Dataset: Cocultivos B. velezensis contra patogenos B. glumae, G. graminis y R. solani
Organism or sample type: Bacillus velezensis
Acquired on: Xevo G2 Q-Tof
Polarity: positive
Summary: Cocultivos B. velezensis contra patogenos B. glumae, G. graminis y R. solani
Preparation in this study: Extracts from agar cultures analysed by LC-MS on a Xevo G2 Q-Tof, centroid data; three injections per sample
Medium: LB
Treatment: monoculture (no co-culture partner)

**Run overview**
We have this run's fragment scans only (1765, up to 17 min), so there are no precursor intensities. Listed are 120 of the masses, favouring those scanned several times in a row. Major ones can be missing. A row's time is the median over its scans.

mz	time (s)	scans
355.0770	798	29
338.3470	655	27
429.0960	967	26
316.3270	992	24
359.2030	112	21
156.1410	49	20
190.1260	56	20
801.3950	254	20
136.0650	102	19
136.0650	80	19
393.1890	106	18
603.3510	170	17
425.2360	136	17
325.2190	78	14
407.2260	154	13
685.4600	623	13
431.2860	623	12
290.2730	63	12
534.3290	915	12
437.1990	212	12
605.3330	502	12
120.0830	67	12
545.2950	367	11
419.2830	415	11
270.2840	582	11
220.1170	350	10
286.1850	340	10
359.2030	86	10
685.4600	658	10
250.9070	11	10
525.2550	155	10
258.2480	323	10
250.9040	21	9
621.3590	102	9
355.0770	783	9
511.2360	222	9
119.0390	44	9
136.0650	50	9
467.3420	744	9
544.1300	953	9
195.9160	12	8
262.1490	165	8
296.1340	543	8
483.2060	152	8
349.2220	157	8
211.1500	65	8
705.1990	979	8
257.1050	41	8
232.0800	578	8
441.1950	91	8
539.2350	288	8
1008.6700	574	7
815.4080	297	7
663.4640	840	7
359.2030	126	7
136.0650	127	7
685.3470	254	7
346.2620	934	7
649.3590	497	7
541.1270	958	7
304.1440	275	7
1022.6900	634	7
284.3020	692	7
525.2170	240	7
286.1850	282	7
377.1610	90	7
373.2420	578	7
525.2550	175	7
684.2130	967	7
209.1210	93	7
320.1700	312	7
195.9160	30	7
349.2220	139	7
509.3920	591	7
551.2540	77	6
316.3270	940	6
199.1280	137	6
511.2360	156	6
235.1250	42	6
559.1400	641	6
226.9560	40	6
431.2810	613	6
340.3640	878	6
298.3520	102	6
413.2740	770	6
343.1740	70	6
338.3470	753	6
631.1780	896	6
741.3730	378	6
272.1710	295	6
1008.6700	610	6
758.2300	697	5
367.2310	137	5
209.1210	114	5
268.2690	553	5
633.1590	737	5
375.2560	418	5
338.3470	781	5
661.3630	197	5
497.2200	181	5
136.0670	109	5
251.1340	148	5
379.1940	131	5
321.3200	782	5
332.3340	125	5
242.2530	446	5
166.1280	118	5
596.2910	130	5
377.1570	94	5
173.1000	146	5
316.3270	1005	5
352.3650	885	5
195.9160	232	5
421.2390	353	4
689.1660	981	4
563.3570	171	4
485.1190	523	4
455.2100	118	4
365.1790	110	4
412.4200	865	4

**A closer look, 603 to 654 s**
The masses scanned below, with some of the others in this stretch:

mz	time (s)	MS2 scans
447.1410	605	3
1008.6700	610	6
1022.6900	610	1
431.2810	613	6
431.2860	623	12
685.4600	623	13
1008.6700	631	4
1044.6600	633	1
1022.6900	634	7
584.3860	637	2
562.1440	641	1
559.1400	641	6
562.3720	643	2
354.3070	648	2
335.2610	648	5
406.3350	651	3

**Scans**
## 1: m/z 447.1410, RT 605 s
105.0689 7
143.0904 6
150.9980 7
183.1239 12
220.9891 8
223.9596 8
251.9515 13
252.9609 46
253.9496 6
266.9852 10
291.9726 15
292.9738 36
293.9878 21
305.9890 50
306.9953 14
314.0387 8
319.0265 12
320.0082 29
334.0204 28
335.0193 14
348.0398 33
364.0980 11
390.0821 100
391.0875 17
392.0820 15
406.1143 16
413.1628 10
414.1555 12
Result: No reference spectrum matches. Formula candidates: C14H28N2O12P+, score 0.08.

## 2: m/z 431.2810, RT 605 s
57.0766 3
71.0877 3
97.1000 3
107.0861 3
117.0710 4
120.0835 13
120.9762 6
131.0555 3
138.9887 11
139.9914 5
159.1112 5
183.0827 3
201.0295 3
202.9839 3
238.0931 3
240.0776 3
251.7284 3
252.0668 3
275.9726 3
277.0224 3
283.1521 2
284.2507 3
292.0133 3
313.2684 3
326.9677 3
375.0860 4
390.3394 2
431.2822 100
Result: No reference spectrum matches. Formula: undetermined. Fragments with one fitting formula: 117.0710 C9H9+, 107.0861 C8H11+.

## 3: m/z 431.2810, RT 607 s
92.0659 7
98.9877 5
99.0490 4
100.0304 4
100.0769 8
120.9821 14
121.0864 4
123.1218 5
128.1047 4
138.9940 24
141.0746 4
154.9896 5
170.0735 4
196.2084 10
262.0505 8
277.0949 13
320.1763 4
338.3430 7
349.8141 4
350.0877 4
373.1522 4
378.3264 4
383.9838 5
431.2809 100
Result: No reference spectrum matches. Formula: undetermined. Fragments with one fitting formula: 121.0864 C5H13O3+, 100.0769 C5H10NO+.

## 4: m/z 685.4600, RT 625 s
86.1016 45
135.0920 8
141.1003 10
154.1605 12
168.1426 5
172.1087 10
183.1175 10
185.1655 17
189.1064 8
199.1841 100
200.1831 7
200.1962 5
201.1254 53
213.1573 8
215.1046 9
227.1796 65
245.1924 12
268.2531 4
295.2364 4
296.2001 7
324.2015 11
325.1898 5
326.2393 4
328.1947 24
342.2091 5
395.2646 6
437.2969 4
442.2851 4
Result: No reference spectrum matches. Formula: undetermined. Fragments with one fitting formula: 172.1087 C7H14N3O2+, 154.1605 C10H20N+, 135.0920 C8H11N2+.

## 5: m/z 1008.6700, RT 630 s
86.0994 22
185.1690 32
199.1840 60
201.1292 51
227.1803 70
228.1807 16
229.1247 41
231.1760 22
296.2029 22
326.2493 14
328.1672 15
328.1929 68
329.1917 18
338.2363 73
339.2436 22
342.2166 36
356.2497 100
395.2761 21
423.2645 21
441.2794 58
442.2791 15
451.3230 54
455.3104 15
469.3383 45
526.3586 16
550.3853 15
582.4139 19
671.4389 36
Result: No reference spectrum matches. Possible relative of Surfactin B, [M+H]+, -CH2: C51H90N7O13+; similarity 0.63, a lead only. Formula: undetermined.

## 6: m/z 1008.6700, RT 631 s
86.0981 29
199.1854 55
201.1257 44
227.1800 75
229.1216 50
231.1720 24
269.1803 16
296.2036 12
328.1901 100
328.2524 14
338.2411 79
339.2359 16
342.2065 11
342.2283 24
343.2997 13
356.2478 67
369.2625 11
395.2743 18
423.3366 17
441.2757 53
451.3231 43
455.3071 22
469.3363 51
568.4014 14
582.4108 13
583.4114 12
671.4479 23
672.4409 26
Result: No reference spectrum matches. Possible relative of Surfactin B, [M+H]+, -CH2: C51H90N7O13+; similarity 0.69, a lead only. Formula: undetermined.

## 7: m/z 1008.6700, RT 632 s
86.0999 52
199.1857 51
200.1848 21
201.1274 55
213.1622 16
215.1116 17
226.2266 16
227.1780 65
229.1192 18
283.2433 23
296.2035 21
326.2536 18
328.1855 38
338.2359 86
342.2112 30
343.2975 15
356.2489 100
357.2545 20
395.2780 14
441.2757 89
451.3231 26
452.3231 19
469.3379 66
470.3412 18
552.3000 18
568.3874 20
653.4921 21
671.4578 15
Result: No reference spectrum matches. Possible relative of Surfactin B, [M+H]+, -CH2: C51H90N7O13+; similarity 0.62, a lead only. Formula: undetermined.

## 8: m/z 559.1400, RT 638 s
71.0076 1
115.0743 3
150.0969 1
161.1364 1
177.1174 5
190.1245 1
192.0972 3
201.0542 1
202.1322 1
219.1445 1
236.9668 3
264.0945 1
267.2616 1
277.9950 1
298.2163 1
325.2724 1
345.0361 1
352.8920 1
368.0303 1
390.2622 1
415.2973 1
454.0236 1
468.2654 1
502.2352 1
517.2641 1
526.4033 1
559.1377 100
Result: Best ion formula, uncertain: C32H24NaO8+. A better scan would help confirm this.

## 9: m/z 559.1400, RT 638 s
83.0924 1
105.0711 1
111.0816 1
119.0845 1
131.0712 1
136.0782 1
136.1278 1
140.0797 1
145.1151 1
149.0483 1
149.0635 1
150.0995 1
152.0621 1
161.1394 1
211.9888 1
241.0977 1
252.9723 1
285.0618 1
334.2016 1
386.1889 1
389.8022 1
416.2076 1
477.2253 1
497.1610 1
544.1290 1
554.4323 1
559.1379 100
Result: Best ion formula, uncertain: C32H24NaO8+. A better scan would help confirm this.

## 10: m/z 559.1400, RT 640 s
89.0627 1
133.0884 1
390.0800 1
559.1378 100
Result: Best ion formula, uncertain: C32H24NaO8+. A better scan would help confirm this.

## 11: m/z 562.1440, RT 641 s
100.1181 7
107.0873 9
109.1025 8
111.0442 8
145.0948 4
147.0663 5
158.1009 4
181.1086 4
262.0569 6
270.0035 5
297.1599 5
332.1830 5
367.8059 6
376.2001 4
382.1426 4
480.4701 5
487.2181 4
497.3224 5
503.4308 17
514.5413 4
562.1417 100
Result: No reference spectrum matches. Formula: undetermined. Fragments with one fitting formula: 147.0663 C6H11O4+, 109.1025 C8H13+.

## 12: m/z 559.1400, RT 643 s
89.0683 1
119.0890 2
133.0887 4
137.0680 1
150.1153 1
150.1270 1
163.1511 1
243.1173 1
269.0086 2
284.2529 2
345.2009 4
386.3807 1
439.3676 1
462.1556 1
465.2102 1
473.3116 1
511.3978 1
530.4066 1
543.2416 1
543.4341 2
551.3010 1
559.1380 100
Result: Best ion formula, uncertain: C32H24NaO8+. A better scan would help confirm this.

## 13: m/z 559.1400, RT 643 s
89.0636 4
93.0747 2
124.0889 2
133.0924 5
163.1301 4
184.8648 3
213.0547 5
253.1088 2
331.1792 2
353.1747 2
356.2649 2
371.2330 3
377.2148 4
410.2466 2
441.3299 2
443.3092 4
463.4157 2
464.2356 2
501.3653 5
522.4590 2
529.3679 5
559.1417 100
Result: Best ion formula, uncertain: C32H24NaO8+. A better scan would help confirm this.

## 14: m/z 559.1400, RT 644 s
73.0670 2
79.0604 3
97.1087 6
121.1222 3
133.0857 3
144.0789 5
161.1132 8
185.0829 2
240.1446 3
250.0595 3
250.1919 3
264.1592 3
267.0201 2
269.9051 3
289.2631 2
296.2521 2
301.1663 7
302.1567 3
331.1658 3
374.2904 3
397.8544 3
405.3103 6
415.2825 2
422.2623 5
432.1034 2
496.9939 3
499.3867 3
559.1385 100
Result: Best ion formula, uncertain: C32H24NaO8+. A better scan would help confirm this.

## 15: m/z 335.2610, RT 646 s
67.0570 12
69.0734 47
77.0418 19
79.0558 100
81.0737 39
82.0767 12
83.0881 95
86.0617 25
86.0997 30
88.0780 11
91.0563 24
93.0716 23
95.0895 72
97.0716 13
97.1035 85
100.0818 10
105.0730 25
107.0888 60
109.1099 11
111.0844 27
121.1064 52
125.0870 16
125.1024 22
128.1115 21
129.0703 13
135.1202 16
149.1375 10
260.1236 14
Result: Best ion formula, uncertain: C21H35O3+. Much of the strong signal is not assigned to this ion.

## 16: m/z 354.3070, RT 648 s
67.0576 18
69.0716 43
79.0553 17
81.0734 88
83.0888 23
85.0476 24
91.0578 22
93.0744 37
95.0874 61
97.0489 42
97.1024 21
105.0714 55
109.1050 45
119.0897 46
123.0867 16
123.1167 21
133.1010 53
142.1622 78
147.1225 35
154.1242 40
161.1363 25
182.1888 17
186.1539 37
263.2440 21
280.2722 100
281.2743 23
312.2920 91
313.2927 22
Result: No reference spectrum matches. Formula: undetermined. Fragments with one fitting formula: 154.1242 C9H16NO+, 105.0714 C8H9+, 97.1024 C7H13+, 79.0553 C6H7+.

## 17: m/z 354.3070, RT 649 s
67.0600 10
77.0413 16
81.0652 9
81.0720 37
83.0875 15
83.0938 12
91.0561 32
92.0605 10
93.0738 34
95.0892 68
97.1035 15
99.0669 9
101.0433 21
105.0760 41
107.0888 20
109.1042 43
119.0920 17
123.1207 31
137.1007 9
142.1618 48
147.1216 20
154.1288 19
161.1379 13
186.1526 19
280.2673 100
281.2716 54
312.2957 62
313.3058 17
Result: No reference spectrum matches. Formula: undetermined. Mass differences fit C2H2O to 312.2957. Fragments with one fitting formula: 99.0669 C3H7N4+.

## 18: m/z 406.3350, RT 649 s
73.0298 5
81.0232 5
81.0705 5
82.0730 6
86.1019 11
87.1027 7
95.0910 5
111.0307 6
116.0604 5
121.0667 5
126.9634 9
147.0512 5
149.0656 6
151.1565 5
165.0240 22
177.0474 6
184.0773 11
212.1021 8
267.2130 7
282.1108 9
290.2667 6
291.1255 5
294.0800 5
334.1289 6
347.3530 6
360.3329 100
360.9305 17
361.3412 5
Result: Best ion formula, uncertain: C25H44NO3+.

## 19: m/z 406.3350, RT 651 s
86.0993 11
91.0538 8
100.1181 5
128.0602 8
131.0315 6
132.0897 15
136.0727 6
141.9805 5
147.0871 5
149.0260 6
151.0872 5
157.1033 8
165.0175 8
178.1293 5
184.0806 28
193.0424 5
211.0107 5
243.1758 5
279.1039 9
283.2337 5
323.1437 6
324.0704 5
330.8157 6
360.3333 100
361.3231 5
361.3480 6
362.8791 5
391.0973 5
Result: Best ion formula, uncertain: C25H44NO3+.

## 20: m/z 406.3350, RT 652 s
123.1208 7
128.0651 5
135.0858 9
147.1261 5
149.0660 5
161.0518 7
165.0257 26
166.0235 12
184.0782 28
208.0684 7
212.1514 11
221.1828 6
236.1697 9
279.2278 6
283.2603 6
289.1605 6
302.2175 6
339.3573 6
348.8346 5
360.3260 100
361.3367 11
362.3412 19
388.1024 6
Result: Best ion formula, uncertain: C25H44NO3+.

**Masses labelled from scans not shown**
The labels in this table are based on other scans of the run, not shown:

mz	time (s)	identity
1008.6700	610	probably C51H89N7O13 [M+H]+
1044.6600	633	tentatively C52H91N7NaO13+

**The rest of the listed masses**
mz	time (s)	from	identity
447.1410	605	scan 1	unknown
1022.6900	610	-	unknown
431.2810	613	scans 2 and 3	unknown
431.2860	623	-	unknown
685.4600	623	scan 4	unknown
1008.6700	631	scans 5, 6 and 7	unknown
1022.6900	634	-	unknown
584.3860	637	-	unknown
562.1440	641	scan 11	unknown
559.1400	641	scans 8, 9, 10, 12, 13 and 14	tentatively C32H24NaO8+
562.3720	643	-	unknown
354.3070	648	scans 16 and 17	unknown
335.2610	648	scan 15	tentatively C21H35O3+ (the spectrum may be mixed)
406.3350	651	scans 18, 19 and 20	tentatively C25H44NO3+